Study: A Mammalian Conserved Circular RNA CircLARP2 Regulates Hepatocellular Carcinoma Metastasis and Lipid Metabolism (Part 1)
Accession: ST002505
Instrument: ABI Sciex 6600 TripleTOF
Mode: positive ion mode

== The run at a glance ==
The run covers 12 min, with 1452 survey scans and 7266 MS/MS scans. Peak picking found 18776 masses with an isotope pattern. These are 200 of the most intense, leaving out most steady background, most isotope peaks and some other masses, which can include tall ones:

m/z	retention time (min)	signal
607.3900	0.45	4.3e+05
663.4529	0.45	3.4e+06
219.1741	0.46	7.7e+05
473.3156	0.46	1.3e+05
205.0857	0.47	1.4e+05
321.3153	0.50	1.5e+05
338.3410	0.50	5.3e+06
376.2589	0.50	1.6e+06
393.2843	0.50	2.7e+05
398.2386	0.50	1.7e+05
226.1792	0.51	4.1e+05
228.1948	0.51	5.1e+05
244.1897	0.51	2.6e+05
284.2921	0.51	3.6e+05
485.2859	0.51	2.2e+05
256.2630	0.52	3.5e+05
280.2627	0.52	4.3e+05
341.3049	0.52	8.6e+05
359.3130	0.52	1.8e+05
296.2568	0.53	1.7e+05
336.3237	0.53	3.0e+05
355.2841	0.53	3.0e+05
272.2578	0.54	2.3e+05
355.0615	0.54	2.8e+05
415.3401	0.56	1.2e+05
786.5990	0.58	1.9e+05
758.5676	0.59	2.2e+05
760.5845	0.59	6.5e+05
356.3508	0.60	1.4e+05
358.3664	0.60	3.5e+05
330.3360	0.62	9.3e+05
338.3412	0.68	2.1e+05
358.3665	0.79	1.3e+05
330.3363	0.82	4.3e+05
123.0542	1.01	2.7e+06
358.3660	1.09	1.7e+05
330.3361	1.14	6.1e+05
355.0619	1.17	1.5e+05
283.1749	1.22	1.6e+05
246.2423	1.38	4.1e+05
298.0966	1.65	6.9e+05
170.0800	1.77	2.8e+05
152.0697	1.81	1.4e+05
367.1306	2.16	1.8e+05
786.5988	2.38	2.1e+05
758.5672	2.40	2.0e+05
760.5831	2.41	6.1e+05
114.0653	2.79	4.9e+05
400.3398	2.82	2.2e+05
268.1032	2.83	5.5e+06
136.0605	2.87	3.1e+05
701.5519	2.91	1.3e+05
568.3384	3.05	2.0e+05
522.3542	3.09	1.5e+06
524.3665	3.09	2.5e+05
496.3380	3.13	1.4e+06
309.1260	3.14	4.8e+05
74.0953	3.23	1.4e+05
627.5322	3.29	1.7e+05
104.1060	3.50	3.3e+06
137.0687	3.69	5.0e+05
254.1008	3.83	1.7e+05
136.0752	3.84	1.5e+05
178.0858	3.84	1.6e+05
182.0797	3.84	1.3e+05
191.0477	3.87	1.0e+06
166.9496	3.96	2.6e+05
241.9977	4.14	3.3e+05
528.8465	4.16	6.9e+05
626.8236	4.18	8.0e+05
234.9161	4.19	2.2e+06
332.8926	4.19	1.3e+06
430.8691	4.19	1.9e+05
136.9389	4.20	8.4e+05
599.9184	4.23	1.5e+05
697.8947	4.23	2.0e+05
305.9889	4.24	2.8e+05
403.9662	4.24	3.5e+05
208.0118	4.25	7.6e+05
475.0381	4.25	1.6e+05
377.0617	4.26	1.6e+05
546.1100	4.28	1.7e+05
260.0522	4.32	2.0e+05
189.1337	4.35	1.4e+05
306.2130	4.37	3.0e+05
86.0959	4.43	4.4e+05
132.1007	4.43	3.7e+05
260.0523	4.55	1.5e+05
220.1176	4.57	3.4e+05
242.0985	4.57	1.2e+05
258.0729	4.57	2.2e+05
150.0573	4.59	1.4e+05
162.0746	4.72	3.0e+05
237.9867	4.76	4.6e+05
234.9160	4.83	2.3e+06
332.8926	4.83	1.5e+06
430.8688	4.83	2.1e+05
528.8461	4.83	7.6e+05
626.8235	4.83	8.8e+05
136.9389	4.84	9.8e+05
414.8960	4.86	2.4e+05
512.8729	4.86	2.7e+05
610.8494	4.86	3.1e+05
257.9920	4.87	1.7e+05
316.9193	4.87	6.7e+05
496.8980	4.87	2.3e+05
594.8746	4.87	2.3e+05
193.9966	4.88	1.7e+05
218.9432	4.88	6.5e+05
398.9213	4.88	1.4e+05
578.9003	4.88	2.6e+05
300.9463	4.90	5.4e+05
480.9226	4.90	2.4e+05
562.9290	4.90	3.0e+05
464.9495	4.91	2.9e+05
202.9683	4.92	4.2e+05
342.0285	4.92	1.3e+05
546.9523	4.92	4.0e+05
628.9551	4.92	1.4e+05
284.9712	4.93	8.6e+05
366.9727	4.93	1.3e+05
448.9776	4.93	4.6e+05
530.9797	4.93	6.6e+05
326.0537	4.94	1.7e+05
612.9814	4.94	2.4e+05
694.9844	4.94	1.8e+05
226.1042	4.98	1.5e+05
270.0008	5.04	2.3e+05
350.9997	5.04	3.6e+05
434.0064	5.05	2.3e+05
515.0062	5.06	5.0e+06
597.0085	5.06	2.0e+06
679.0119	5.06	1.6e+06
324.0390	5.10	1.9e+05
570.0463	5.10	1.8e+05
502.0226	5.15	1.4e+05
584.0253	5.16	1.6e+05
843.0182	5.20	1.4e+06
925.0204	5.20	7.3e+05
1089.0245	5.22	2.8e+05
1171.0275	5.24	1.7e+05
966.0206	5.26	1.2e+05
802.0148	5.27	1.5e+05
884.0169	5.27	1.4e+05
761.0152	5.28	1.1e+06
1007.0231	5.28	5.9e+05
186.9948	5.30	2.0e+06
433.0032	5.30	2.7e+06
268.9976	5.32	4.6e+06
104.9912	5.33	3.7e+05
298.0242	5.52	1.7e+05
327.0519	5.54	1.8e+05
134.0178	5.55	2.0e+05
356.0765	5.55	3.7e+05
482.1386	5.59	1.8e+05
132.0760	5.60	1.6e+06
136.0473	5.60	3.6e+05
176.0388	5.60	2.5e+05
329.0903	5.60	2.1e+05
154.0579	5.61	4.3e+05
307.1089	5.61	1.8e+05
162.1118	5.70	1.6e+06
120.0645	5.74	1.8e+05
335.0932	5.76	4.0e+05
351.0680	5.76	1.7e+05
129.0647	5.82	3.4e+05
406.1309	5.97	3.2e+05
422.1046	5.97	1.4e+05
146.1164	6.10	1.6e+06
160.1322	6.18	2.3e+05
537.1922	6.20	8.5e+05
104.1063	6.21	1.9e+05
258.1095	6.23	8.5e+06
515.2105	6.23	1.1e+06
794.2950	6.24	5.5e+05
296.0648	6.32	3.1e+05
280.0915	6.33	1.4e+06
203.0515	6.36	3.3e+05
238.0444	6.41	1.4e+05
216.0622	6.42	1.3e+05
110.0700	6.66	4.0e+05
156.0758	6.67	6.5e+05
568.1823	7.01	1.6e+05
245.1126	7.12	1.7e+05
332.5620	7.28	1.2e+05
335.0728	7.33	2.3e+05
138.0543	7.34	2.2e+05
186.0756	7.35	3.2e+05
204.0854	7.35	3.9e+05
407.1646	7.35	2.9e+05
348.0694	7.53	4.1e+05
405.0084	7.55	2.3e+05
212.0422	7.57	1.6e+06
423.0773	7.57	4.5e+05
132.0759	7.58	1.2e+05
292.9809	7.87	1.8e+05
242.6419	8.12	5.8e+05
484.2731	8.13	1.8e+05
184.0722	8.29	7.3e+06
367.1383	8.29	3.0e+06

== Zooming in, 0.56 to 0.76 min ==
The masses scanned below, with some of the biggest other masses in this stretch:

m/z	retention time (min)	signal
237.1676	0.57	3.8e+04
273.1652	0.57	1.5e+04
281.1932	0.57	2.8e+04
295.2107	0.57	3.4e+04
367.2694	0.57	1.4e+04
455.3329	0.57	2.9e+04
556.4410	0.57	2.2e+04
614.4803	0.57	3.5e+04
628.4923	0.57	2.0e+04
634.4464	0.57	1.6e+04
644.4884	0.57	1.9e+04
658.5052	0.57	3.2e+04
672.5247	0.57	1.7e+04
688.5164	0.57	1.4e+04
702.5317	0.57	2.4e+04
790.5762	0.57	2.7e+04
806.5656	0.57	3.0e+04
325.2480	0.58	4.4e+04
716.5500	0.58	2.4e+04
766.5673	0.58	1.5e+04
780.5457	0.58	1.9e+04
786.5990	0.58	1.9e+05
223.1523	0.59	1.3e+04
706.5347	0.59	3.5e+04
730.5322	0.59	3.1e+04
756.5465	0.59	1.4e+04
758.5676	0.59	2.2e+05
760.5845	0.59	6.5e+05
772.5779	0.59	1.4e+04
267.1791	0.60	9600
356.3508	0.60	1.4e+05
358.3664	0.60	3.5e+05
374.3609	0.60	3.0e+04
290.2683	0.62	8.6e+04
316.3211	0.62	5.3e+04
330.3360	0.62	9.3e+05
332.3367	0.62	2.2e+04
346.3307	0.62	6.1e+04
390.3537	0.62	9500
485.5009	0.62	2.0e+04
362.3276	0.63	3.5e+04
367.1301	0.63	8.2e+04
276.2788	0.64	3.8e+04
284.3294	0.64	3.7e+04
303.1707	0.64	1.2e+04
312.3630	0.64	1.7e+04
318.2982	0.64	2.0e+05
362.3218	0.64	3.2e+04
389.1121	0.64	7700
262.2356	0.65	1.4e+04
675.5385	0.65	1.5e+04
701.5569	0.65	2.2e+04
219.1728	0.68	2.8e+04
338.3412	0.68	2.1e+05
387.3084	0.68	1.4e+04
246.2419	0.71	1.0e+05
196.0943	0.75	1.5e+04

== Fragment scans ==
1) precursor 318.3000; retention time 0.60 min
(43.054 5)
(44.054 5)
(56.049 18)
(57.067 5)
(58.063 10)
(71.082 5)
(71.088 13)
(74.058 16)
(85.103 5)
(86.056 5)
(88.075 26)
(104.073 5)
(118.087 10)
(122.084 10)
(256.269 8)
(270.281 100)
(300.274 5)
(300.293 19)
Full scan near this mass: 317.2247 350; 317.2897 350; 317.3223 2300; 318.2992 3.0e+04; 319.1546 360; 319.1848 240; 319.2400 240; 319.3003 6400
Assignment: Ranked ion formulas (unconfirmed): C18H40NO3+ 0.78. Top candidate: [M+H]+ of C18H39NO3. Assuming C18H40NO3+: assigned ions: 270.281 C17H36NO+, 118.087 C5H12NO2+, 88.075 C4H10NO+, 56.049 C3H6N+, 43.054 C3H7+. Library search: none.

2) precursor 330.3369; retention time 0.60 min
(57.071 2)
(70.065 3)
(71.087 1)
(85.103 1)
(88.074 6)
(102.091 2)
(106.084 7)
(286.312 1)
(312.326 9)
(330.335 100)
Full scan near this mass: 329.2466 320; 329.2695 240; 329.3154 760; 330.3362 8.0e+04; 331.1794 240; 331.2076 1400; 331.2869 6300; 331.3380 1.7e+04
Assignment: The ion is C20H44NO2+.
Peaks: 330.335 C20H44NO2+ precursor; 312.326 C20H42NO+ loss of H2O; 286.312 C18H40NO+ loss of C2H4O; 57.071 C4H9+

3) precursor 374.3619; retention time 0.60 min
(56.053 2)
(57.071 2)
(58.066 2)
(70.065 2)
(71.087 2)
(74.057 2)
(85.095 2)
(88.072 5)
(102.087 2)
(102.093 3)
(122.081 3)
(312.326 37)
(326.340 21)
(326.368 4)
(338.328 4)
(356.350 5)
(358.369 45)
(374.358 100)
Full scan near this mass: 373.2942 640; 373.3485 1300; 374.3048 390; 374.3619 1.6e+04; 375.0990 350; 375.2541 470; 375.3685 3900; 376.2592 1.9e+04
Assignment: Mass differences fit H2O to 356.350. Ranked ion formulas (unconfirmed): C22H48NO3+ 0.90. Top candidate: [M+H]+ of C22H47NO3. Assuming C22H48NO3+: fragment formulas: 356.350 C22H46NO2+, 326.340 C21H44NO+, 312.326 C20H42NO+, 122.081 C4H12NO3+, 102.093 C5H12NO+, 70.065 C4H8N+, 58.066 C3H8N+, 57.071 C4H9+. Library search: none.

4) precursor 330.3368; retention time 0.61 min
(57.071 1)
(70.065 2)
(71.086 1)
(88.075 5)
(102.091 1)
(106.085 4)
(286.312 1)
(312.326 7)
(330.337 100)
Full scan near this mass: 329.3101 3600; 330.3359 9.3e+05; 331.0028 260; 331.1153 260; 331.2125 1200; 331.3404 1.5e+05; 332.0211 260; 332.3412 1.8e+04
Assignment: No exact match. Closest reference: Lauryldiethanolamine, CCCCCCCCCCCCN(CCO)CCO ([M+H]+ 274.2741), shifted by +56.0626 (+C4H8). Formula C20H43NO2, [M+H]+. Likely change: C4H8 more (longer chain). The scaffold is a hypothesis.
Peaks: 330.337 C20H44NO2+ precursor; 312.326 C20H42NO+ loss of H2O; 286.312 C18H40NO+ loss of C2H4O; 106.085 C4H12NO2+; 102.091 C5H12NO+; 88.075 C4H10NO+; 71.086 C5H11+; 70.065 C4H8N+; 57.071 C4H9+

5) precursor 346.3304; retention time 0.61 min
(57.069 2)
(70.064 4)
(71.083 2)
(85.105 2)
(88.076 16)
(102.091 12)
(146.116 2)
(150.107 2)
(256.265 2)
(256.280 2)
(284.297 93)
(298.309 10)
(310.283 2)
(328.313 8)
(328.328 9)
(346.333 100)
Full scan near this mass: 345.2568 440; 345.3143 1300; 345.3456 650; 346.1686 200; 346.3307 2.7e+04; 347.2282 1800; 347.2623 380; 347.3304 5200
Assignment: [M+H]+ of C20H43NO3; a weak lead is 2-[2-(2-hydroxyethoxy)ethyl-tetradecylamino]ethanol, CCCCCCCCCCCCCCN(CCO)CCOCCO or something close to it. Class: Organonitrogen compounds.
Peaks: 346.333 C20H44NO3+ precursor; 298.309 C19H40NO+ loss of CH4O2; 284.297 C18H38NO+ loss of C2H6O2; 102.091 C5H12NO+; 88.076 C4H10NO+; 70.064 C4H8N+
Chance of each structure for C20H43NO3 [M+H]+: 2-[2-(2-hydroxyethoxy)ethyl-tetradecylamino]ethanol, CCCCCCCCCCCCCCN(CCO)CCOCCO (45%); not listed (55%)

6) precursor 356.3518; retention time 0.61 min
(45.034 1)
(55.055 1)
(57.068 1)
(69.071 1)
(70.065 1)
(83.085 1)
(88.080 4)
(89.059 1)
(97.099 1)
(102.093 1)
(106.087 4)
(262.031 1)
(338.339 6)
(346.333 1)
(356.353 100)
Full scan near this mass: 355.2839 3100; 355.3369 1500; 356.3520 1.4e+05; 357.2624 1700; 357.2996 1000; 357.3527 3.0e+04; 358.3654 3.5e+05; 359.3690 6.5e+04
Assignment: [M+H]+ of C22H45NO2; a weak lead is n-oleyldiethanolamine, CCCCCCCCC=CCCCCCCCCN(CCO)CCO or something close to it.
Peaks: 356.353 C22H46NO2+ precursor; 338.339 C22H44NO+ loss of H2O; 106.087 C4H12NO2+; 102.093 C5H12NO+; 83.085 C6H11+; 70.065 C4H8N+; 69.071 C5H9+; 55.055 C4H7+; 45.034 C2H5O+

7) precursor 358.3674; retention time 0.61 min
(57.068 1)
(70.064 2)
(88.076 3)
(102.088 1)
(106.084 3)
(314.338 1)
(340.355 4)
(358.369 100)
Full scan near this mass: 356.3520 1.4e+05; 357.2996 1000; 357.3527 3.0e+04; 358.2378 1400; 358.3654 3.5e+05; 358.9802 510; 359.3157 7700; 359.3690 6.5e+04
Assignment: The ion is C22H48NO2+.
Peaks: 358.369 C22H48NO2+ precursor; 340.355 C22H46NO+ loss of H2O; 314.338 C20H44NO+ loss of C2H4O

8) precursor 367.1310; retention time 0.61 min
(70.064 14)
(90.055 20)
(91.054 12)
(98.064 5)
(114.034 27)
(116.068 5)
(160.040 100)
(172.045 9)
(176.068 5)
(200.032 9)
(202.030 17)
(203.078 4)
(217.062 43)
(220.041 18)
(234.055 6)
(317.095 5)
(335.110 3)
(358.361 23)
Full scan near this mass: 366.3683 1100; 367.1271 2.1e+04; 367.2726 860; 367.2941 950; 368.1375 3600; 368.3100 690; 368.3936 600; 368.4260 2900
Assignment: C17H23N2O5S+; most likely C17H22N2O5S as [M+H]+. No structure assigned. A better scan would help confirm this.
Peaks: 317.095 C16H17N2O3S+; 234.055 C15H8NO2+; 160.040 C9H6NO2+; 91.054 C7H7+; 90.055 C3H8NO2+; 70.064 C4H8N+
Chance of each structure for C17H22N2O5S [M+H]+: COC(=O)C(NC(=O)Cc1ccccc1)C1NC(C(=O)O)C(C)(C)S1 (34%); not listed (66%)

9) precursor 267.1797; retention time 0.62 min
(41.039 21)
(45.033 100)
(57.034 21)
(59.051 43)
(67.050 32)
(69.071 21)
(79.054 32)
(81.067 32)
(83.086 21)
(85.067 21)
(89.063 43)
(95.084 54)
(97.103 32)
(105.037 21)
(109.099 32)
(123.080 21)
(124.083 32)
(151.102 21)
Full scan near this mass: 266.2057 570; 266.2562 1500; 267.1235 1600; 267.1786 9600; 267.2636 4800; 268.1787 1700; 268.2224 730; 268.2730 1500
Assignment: Ion formula probably C12H27O6+. The call may need more than this one scan. Much of the strong signal is not assigned to this ion.

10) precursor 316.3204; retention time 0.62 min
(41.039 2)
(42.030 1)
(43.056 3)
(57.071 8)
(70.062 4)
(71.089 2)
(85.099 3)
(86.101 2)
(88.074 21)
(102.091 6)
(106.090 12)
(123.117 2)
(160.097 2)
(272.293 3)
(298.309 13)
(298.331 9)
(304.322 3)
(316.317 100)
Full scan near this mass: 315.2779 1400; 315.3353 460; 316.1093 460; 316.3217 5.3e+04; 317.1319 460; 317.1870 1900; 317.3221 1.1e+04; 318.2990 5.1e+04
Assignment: Mass differences fit H2O to 298.309. Small ions: 57.071 C4H9+, 41.039 C3H5+. No confident formula. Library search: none.

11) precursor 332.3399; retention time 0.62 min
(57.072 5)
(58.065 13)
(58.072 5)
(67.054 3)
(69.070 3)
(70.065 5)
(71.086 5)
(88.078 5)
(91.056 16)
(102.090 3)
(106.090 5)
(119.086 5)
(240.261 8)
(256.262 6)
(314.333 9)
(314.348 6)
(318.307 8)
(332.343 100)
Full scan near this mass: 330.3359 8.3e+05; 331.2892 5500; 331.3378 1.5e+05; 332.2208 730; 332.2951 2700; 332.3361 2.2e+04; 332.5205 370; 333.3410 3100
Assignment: Small ions: 119.086 C9H11+, 71.086 C5H11+, 70.065 C4H8N+, 69.070 C5H9+, 58.065 C3H8N+. Often a marker: 70.065 (proline immonium); isomers are possible. No confident formula. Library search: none.

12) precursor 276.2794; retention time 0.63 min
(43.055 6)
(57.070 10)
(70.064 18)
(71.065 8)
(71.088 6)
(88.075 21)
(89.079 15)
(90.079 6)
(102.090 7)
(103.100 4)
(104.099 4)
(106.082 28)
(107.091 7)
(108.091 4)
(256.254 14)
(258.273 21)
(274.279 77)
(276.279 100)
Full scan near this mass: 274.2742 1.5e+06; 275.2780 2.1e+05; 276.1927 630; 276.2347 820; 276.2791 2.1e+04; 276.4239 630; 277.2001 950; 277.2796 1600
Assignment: Small ions: 70.064 C4H8N+, 57.070 C4H9+, 43.055 C3H7+. Often a marker: 70.064 (proline immonium); isomers are possible. No confident formula. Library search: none.

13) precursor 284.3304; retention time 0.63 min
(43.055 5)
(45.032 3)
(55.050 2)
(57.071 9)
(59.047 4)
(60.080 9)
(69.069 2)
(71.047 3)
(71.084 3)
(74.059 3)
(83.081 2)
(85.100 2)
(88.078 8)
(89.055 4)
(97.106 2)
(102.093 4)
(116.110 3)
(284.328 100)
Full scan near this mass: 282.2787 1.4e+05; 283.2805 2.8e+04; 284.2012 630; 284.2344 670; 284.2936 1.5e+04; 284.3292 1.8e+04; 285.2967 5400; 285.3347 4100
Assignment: Small ions: 85.100 C6H13+, 74.059 C3H8NO+, 69.069 C5H9+, 60.080 C3H10N+, 57.071 C4H9+, 45.032 C2H5O+, 43.055 C3H7+. No confident formula. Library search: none.

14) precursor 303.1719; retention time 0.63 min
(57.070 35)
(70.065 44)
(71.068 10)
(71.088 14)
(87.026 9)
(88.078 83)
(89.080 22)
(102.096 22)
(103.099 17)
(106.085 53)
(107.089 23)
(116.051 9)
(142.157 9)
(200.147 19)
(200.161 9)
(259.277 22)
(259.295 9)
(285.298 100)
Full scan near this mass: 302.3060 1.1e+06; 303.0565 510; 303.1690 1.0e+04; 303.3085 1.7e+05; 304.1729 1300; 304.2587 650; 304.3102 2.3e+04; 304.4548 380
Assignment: Small ions: 106.085 C4H12NO2+, 103.099 C3H11N4+, 70.065 C4H8N+, 57.070 C4H9+. Often a marker: 70.065 (proline immonium); isomers are possible. No confident formula. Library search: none. The spectrum may be mixed.

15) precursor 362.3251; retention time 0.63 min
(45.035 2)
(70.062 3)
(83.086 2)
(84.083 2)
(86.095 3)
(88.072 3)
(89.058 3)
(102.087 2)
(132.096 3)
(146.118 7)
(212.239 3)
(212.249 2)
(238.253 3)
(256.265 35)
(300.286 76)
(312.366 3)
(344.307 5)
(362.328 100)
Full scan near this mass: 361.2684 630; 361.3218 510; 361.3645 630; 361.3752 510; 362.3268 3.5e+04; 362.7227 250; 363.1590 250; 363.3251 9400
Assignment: The ion is C20H44NO4+. A better scan would help confirm this.

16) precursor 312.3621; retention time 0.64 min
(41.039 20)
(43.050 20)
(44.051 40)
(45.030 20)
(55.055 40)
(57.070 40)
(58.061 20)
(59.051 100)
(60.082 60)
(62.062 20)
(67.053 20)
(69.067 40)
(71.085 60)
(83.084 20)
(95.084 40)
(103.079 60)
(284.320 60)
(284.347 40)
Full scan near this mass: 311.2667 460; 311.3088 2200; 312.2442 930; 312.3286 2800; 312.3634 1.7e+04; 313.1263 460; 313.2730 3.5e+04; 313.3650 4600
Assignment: Small ions: 71.085 C5H11+, 60.082 C3H10N+, 59.051 C3H7O+, 57.070 C4H9+, 55.055 C4H7+, 41.039 C3H5+. No confident formula. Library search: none.

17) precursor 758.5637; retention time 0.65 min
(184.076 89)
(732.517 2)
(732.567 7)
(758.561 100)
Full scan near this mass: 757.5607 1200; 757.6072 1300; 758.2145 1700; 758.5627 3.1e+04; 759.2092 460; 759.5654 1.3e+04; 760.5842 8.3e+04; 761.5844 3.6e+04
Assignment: Likely the lipid PC 34:2 (C42H80NO8P, [M+H]+).
Peaks: 758.561 C42H81NO8P+ precursor; 184.076 C12H10NO+

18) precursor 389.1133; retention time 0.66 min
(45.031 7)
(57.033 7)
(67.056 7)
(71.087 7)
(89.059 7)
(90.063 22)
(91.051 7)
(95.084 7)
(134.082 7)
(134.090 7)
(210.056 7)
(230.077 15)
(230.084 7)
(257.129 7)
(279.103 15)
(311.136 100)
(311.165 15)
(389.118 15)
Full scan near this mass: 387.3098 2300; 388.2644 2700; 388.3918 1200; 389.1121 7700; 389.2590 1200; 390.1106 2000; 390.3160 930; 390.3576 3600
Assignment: Comes out with scan 8, and together they fit one molecule, C17H22N2O5S, as [M+H]+ there and [M+Na]+ here. [M+Na]+ of C17H22N2O5S; best candidate, uncertain: COC(=O)C(NC(=O)Cc1ccccc1)C1NC(C(=O)O)C(C)(C)S1. Class: Carboxylic acids and derivatives. Another ion of the same compound would help confirm this.
Peaks: 389.118 C17H22N2NaO5S+ precursor; 311.136 C16H20N2NaO3+ loss of CH2O2S; 230.077 C11H13NNaO3+; 134.082 C5H12NO3+; 57.033 C3H5O+

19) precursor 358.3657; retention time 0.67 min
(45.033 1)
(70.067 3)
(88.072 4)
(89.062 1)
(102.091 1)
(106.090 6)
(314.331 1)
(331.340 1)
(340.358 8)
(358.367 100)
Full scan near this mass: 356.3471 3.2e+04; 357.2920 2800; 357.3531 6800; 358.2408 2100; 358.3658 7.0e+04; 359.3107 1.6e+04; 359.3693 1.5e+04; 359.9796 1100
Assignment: Ion formula probably C22H48NO2+. A better scan would help confirm this.

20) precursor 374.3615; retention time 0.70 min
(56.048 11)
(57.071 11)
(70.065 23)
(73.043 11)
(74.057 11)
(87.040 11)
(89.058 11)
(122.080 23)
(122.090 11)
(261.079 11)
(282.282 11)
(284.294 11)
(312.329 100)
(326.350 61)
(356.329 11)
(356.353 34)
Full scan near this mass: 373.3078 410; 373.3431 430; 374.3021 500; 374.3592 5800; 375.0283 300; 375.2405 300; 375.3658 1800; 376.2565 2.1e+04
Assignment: Mass differences fit H2O to 356.353. Small ions: 122.080 C4H12NO3+, 70.065 C4H8N+, 57.071 C4H9+, 56.048 C3H6N+. Often a marker: 70.065 (proline immonium); isomers are possible. No confident formula. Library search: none.

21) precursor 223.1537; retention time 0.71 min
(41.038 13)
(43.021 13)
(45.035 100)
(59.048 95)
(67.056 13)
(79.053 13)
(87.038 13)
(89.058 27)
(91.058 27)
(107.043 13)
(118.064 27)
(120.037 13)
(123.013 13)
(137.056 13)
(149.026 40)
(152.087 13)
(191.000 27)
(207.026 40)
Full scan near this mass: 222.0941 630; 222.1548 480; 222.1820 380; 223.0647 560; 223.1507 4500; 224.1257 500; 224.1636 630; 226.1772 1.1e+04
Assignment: Ion formula probably C10H23O5+. A better scan would help confirm this. Much of the strong signal is not assigned to this ion.

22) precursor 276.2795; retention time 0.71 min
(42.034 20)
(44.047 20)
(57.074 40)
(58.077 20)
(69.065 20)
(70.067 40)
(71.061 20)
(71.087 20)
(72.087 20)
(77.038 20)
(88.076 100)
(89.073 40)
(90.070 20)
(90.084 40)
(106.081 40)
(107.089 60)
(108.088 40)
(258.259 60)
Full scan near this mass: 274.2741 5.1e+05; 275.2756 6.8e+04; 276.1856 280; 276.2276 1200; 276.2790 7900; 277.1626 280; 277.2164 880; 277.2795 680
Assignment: Small ions: 71.061 C3H7N2+, 42.034 C2H4N+. No confident formula. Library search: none.

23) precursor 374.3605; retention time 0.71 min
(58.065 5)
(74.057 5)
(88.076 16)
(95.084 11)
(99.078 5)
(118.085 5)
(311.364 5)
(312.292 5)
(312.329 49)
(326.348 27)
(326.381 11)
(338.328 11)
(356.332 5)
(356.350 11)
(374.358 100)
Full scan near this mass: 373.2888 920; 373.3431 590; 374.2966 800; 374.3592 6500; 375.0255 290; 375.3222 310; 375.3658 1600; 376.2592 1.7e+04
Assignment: Mass differences fit H2O to 356.350. Small ions: 118.085 C5H12NO2+, 88.076 C4H10NO+, 58.065 C3H8N+. No confident formula. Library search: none.

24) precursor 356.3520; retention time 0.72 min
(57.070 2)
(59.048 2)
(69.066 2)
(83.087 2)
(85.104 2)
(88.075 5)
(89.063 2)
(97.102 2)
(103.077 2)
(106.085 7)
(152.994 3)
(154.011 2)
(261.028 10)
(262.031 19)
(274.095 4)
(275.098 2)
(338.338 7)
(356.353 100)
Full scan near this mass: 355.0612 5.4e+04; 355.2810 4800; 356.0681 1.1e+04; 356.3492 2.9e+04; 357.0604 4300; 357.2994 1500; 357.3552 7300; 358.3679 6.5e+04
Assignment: The ion is C22H46NO2+. A better scan would help confirm this.

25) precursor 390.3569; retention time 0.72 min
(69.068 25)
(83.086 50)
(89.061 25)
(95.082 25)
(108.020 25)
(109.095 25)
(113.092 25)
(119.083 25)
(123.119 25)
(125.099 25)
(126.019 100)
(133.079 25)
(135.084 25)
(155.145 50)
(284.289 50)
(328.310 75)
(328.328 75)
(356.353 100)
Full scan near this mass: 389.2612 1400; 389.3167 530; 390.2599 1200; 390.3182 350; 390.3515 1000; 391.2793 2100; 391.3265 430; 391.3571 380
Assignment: Small ions: 126.019 C5H4NO3+, 83.086 C6H11+, 69.068 C5H9+. No confident formula. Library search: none.

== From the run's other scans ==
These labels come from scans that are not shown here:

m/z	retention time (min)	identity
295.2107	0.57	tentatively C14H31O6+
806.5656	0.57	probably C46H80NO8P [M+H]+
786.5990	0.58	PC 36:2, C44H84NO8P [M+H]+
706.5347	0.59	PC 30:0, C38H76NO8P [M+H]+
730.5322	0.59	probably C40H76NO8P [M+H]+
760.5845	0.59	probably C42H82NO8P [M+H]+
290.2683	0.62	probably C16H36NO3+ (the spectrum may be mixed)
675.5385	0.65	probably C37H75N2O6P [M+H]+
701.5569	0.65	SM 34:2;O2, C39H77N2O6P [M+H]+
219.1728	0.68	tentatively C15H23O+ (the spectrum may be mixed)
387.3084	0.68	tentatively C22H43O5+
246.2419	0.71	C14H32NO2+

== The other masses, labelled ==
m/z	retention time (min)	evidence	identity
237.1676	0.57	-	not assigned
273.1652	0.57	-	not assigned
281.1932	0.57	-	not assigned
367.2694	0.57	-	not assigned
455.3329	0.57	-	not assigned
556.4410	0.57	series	likely an ethoxylated polymer, in a series 44.026 Da apart in neutral mass
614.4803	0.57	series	likely an ethoxylated polymer, in a series 44.026 Da apart in neutral mass
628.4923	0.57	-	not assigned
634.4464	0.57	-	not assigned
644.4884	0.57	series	likely an ethoxylated polymer, in a series 44.026 Da apart in neutral mass
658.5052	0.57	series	likely an ethoxylated polymer, in a series 44.026 Da apart in neutral mass
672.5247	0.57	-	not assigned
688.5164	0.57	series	likely an ethoxylated polymer, in a series 44.026 Da apart in neutral mass
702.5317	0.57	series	likely an ethoxylated polymer, in a series 44.026 Da apart in neutral mass
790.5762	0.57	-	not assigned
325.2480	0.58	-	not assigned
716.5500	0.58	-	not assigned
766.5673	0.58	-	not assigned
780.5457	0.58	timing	probably [M+Na]+ of the molecule that gives 758.5676 (likely PC 34:2)
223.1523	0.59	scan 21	tentatively C10H23O5+ (the spectrum may be mixed)
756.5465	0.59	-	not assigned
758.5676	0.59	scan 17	likely PC 34:2, C42H80NO8P [M+H]+
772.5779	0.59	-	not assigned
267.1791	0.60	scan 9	tentatively C12H27O6+ (the spectrum may be mixed)
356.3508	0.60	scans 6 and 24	tentatively n-oleyldiethanolamine or an isomer, C22H45NO2 [M+H]+, usually a lab contaminant
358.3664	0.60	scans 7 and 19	C22H48NO2+
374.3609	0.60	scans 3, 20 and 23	not assigned
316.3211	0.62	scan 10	not assigned
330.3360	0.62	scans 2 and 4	probably C20H43NO2 [M+H]+
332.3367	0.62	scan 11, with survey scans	probably an isotope peak of 330.3360
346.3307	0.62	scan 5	tentatively 2-[2-(2-hydroxyethoxy)ethyl-tetradecylamino]ethanol or an isomer, C20H43NO3 [M+H]+, usually a lab contaminant
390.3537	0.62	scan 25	not assigned
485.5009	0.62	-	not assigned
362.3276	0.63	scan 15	probably C20H44NO4+
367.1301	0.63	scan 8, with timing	probably [M+H]+ of the molecule that gives 389.1121 (C17H22N2O5S)
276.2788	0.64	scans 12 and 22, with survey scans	probably an isotope peak of 274.2742
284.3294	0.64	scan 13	not assigned
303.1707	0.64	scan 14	not assigned
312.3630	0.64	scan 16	not assigned
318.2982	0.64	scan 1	not assigned
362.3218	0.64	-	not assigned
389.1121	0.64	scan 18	tentatively COC(=O)C(NC(=O)Cc1ccccc1)C1NC(C(=O)O)C(C)(C)S1, C17H22N2O5S [M+Na]+
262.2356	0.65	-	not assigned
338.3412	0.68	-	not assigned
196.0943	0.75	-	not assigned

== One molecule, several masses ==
- At 0.59 min, 2 masses probably come from one molecule, likely PC 34:2 (C42H80NO8P): 758.5676 [M+H]+ and 780.5457 [M+Na]+.
- At 0.64 min, 2 masses probably come from one molecule, tentatively COC(=O)C(NC(=O)Cc1ccccc1)C1NC(C(=O)O)C(C)(C)S1 (C17H22N2O5S): 389.1121 [M+Na]+ and 367.1301 [M+H]+.